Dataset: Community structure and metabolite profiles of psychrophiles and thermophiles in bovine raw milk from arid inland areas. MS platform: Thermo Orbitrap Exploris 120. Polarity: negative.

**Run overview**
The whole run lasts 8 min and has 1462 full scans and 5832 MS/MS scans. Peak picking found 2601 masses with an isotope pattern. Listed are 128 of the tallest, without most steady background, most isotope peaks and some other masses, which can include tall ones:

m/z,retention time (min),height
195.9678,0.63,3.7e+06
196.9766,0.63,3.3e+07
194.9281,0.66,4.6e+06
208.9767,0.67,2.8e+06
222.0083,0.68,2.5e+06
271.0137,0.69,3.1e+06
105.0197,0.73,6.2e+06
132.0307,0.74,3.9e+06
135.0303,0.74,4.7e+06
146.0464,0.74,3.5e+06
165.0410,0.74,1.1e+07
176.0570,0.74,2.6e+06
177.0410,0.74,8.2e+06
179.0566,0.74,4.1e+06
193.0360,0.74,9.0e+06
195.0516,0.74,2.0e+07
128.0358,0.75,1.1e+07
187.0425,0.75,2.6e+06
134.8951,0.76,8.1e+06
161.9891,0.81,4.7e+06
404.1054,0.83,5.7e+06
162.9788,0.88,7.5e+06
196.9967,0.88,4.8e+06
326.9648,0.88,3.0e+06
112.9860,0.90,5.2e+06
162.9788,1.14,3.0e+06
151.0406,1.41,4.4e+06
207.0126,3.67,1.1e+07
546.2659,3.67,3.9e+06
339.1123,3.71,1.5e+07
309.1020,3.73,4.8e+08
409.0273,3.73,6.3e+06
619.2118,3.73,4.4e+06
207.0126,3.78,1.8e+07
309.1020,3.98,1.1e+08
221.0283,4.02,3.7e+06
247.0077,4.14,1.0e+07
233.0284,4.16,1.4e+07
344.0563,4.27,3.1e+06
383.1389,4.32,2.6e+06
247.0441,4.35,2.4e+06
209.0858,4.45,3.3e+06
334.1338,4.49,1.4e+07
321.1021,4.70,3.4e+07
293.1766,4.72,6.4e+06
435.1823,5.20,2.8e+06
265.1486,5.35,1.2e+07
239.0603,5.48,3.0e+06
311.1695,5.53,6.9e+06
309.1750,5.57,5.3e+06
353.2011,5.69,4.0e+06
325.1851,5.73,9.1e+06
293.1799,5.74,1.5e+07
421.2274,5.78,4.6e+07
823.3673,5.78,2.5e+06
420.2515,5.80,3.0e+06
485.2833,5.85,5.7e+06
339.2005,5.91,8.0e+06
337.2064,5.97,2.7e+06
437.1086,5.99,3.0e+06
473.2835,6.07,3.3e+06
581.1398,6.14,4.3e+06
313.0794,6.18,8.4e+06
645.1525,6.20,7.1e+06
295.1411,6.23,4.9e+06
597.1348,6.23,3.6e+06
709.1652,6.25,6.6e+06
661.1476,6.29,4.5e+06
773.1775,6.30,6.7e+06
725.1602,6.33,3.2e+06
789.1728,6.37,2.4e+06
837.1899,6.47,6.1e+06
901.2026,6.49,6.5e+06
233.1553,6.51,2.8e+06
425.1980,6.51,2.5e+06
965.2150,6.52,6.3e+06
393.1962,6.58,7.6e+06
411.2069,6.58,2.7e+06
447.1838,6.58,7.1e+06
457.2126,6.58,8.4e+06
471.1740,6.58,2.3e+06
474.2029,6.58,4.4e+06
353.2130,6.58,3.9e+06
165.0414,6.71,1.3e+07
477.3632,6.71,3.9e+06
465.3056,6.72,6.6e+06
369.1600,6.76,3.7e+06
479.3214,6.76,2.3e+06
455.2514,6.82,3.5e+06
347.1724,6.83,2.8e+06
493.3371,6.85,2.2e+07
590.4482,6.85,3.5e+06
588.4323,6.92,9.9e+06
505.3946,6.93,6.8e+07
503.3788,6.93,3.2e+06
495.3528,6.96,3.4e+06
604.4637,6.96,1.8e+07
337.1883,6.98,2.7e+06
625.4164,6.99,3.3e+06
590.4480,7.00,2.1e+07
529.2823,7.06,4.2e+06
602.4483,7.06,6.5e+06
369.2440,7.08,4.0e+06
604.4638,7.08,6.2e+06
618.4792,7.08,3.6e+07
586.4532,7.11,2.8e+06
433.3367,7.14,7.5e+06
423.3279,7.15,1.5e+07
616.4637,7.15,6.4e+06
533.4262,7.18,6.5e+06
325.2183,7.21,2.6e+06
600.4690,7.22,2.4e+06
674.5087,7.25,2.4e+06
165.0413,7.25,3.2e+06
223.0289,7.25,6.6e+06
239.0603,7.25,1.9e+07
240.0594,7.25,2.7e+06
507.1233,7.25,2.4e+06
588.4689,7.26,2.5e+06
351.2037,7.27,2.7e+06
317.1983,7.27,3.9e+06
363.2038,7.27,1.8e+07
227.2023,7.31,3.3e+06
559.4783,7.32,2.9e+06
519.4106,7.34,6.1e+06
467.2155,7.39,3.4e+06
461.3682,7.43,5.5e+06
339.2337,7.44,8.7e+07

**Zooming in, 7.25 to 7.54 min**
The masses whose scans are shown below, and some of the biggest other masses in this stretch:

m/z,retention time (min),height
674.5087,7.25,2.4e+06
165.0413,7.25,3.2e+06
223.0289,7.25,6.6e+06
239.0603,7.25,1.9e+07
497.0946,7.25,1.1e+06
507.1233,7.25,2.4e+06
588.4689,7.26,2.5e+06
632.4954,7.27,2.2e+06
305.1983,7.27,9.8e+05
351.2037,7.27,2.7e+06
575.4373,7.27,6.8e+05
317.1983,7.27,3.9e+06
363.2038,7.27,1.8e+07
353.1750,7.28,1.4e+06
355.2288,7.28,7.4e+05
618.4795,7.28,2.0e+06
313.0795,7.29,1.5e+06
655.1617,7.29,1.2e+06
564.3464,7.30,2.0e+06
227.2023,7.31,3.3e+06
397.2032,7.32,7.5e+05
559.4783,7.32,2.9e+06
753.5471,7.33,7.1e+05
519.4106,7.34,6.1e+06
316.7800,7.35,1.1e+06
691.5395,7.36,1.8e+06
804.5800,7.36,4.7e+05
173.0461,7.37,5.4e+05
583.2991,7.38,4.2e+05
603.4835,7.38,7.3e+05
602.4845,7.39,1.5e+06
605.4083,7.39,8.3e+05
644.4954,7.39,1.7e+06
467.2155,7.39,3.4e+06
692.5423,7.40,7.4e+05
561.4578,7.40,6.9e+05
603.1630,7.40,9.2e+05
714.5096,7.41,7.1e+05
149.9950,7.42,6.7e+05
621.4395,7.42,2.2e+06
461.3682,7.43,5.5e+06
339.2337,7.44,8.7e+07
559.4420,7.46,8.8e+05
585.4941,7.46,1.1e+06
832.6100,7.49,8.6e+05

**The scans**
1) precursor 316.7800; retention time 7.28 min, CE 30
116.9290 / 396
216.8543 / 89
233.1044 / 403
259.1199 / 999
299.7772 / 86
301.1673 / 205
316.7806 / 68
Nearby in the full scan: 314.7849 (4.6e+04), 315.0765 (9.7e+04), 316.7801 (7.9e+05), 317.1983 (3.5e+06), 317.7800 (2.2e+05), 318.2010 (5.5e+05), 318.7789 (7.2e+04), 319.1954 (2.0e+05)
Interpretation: Likely inorganic or metal-containing ion. This scan alone may not settle the call. Estimated probability 0.78. The spectrum may be mixed.

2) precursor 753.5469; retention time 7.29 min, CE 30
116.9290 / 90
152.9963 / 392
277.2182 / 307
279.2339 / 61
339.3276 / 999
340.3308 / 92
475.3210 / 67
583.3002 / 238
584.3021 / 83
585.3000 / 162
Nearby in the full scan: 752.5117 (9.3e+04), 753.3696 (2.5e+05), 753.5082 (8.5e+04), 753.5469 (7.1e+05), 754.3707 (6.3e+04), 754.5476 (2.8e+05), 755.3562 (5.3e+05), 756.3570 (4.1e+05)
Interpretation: The fragments point to phosphatidic acid: PA 18:3_22:0, C43H79O8P, [M-H]-. Chain lengths come from the fragments; sn-positions and double-bond positions are open.
Peak assignments: 475.3210: C25H48O6P-; 339.3276: C22H43O2-; 279.2339: C18H31O2-; 277.2182: C18H29O2-; 152.9963: C3H6O5P-

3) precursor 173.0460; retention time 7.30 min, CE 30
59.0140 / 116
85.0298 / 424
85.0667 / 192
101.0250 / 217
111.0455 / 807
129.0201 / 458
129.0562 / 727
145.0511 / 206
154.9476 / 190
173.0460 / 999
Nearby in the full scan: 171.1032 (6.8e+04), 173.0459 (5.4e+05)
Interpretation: Likely formula C7H10O5 ([M-H]-, ion C7H9O5-). Estimated probability 0.99.
Peak assignments: 173.0460: C7H9O5- precursor; 145.0511: C6H9O4- (CO lost); 129.0562: C6H9O3- (CO2 lost); 129.0201: C5H5O4- (C2H4O lost); 111.0455: C6H7O2- (CH2O3 lost); 101.0250: C4H5O3- (C3H4O2 lost); 85.0667: C5H9O- (C2O4 lost); 85.0298: C4H5O2- (C3H4O3 lost); 59.0140: C2H3O2- (C5H6O3 lost)
Possible structures for C7H10O5 [M-H]- (probability): 2-Oxoheptanedioic acid, O=C(O)CCCCC(=O)C(=O)O, p=30%; C=C(C(=O)O)C(O)CCC(=O)O (in silico), p=5%; 2-(2-oxoethyl)pentanedioic acid, O=CCC(CCC(=O)O)C(=O)O, p=4%; O=C(O)CCC1OC(=O)CC1O (in silico), p=3%; other, p=58%

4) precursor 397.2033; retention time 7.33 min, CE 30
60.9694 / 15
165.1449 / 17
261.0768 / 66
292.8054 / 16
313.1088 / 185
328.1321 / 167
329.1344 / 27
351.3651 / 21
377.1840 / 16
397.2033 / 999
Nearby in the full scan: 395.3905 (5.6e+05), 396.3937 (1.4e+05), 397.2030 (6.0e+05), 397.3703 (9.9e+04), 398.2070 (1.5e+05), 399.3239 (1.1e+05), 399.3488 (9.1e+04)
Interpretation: Likely formula C24H30O5 ([M-H]-, ion C24H29O5-). Estimated probability 0.93.
Peak assignments: 397.2033: C24H29O5- precursor; 328.1321: C19H20O5-•; 313.1088: C18H17O5- (C6H12 lost); 261.0768: C14H13O5- (C10H16 lost)

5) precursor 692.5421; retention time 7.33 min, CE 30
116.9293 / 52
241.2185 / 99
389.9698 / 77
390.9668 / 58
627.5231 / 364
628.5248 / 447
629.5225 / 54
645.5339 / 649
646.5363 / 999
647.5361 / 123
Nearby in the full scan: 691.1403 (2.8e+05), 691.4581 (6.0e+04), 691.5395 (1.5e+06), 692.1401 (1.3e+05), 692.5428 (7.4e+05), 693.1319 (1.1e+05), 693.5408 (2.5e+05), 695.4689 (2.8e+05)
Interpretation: Likely inorganic or metal-containing ion. Estimated probability 0.80.

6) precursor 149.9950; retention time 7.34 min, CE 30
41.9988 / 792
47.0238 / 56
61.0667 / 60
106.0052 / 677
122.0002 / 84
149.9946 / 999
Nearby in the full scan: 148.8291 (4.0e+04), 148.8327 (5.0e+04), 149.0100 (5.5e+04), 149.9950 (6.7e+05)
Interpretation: Likely formula C5HN3O3 ([M-H]-, ion C5N3O3-).

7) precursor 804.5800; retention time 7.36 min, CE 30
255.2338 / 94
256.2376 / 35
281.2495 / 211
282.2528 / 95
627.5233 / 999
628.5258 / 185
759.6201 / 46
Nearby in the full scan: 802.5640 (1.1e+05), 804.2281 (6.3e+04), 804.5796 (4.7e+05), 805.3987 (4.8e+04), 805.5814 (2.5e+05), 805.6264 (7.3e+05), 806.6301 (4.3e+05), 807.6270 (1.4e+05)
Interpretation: Ion formula probably C43H83NO10P-. Estimated probability 0.64.
Peak assignments: 627.5233: C37H71O7- (C6H12NO3P lost); 281.2495: C18H33O2-; 255.2338: C16H31O2-

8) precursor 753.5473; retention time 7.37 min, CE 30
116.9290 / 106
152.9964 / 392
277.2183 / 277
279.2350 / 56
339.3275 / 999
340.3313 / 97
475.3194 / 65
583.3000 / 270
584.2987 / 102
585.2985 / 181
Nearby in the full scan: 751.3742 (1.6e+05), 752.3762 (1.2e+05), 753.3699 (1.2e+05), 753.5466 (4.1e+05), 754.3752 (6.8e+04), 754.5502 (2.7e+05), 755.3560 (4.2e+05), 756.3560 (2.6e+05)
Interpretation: The fragments point to phosphatidic acid: PA 18:3_22:0, C43H79O8P, [M-H]-. Chain lengths come from the fragments; sn-positions and double-bond positions are open.
Peak assignments: 475.3194: C25H48O6P-; 339.3275: C22H43O2-; 279.2350: C18H31O2-; 277.2183: C18H29O2-; 152.9964: C3H6O5P-

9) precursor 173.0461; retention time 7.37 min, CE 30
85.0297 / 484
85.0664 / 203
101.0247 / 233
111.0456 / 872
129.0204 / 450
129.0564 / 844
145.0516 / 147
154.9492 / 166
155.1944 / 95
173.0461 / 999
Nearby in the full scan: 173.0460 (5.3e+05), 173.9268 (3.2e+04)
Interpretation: Likely formula C7H10O5 ([M-H]-, ion C7H9O5-). Estimated probability 0.98.
Peak assignments: 173.0461: C7H9O5- precursor; 145.0516: C6H9O4- (CO lost); 129.0564: C6H9O3- (CO2 lost); 129.0204: C5H5O4- (C2H4O lost); 111.0456: C6H7O2- (CH2O3 lost); 101.0247: C4H5O3- (C3H4O2 lost); 85.0664: C5H9O- (C2O4 lost); 85.0297: C4H5O2- (C3H4O3 lost)
Possible structures for C7H10O5 [M-H]- (probability): 2-Oxoheptanedioic acid, O=C(O)CCCCC(=O)C(=O)O, p=30%; C=C(C(=O)O)C(O)CCC(=O)O (in silico), p=5%; 2-(2-oxoethyl)pentanedioic acid, O=CCC(CCC(=O)O)C(=O)O, p=4%; O=C(O)CCC1OC(=O)CC1O (in silico), p=3%; other, p=58%

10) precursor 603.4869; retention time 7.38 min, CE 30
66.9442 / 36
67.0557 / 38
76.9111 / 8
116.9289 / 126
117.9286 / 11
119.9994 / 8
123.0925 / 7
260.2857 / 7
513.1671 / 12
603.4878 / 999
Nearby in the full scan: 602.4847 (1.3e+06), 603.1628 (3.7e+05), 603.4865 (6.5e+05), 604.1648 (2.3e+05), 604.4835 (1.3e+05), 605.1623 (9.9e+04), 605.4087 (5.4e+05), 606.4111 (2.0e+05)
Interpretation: No formula scored well. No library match.

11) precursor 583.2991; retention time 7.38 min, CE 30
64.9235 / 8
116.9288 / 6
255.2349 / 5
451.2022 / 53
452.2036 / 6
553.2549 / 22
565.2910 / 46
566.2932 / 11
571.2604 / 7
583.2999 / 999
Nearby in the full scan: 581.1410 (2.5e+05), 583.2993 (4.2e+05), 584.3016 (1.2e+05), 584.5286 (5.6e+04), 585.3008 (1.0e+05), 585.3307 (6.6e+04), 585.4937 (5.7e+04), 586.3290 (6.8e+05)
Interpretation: Mass differences fit H2O to 565.2910. Candidate ion formulas, none certain: C27H43N4O10- 0.28; C25H48N2O11P- 0.08. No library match.

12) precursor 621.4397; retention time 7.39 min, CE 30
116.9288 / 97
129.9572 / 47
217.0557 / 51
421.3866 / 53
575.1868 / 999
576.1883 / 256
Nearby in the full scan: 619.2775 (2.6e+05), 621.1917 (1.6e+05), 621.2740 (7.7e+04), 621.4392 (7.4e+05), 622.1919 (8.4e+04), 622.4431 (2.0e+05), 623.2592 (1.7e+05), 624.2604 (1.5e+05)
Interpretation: Ion formula probably C36H61O8-. Much of the strong signal is not assigned to this ion.

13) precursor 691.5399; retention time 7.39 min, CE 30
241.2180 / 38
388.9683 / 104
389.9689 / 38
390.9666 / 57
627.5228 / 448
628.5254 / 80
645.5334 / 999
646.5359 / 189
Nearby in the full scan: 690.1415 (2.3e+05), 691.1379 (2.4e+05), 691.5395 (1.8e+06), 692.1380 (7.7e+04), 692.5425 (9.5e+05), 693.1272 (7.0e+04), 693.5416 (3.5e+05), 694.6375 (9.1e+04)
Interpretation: Likely inorganic or metal-containing ion. Estimated probability 0.80.

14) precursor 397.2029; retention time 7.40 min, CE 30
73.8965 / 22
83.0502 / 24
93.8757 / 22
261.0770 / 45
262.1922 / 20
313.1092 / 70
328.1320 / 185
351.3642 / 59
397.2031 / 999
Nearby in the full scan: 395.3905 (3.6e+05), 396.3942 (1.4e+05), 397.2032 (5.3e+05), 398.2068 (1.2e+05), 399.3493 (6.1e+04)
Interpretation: Likely formula C24H30O5 ([M-H]-, ion C24H29O5-). Estimated probability 0.92.
Peak assignments: 397.2031: C24H29O5- precursor; 328.1320: C19H20O5-•; 313.1092: C18H17O5- (C6H12 lost); 261.0770: C14H13O5- (C10H16 lost); 83.0502: C5H7O-

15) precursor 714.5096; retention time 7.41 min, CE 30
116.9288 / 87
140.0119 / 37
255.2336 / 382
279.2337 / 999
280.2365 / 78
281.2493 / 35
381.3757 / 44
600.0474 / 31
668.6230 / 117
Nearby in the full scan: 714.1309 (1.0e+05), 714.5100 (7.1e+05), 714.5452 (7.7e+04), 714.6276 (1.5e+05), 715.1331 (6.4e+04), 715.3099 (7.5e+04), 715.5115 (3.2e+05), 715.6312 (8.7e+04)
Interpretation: PE 16:0_18:2, C39H74NO8P, [M-H]-; phosphatidylethanolamine by its class-specific fragments. Double-bond positions are not determined.
Peak assignments: 381.3757: C25H49O2-; 279.2337: C18H31O2-; 255.2336: C16H31O2-

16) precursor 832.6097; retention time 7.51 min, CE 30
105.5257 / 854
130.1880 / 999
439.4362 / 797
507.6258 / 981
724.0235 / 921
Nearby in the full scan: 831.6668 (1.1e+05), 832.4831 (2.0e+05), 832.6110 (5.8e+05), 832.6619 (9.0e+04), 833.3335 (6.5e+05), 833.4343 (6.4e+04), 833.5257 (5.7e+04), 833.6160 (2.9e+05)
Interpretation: Ion formula probably C45H87NO10P-. This scan alone may not settle the call. Much of the strong signal is not assigned to this ion. The spectrum may be mixed.

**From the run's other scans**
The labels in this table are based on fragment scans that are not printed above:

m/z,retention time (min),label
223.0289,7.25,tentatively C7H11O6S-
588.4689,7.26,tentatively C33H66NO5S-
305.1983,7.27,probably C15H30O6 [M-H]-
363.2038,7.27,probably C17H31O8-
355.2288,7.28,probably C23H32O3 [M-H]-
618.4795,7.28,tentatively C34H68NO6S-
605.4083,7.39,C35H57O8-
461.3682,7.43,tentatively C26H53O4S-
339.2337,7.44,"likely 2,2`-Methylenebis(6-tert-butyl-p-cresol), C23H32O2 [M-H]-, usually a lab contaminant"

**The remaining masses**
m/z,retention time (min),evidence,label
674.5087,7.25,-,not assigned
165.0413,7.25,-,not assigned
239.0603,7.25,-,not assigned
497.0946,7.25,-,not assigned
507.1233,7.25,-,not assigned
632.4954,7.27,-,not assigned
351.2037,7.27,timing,probably [M+HCOO]- of the molecule that gives 305.1983 (C15H30O6)
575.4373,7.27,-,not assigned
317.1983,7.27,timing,probably [M-H]- of the molecule that gives 363.2038 (C16H30O6)
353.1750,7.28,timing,probably [M+Cl]- of the molecule that gives 363.2038 (C16H30O6)
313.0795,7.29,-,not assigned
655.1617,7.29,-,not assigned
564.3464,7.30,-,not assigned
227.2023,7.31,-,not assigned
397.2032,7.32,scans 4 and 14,probably C24H30O5 [M-H]-
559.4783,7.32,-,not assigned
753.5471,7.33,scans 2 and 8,"PA 18:3_22:0, C43H79O8P [M-H]-"
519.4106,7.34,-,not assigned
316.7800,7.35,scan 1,probably an inorganic or metal-containing ion
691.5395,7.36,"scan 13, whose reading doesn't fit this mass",not assigned
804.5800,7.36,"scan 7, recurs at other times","tentatively C43H83NO10P- (perhaps background, or a peak's tail)"
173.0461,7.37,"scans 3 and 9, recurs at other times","probably C7H10O5 [M-H]- (perhaps background, or a peak's tail)"
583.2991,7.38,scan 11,not assigned
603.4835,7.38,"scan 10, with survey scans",probably an isotope peak of 602.4845
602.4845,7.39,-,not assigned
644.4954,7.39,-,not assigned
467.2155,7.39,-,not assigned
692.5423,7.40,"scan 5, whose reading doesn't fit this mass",not assigned
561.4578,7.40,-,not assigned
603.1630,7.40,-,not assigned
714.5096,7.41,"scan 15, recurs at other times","PE 16:0_18:2, C39H74NO8P [M-H]- (perhaps background, or a peak's tail)"
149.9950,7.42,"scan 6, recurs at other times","probably C5HN3O3 [M-H]- (perhaps background, or a peak's tail)"
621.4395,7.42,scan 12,tentatively C36H61O8- (the spectrum may be mixed)
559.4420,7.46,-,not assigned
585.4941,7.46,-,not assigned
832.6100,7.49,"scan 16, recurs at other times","tentatively C45H87NO10P- (the spectrum may be mixed) (perhaps background, or a peak's tail)"

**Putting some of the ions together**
- At 7.27 min, 2 masses probably come from one molecule, C15H30O6: 305.1983 [M-H]- and 351.2037 [M+HCOO]-.
- At 7.27 min, 3 masses probably come from one molecule, C16H30O6: 363.2038 [M+HCOO]-, 317.1983 [M-H]- and 353.1750 [M+Cl]-.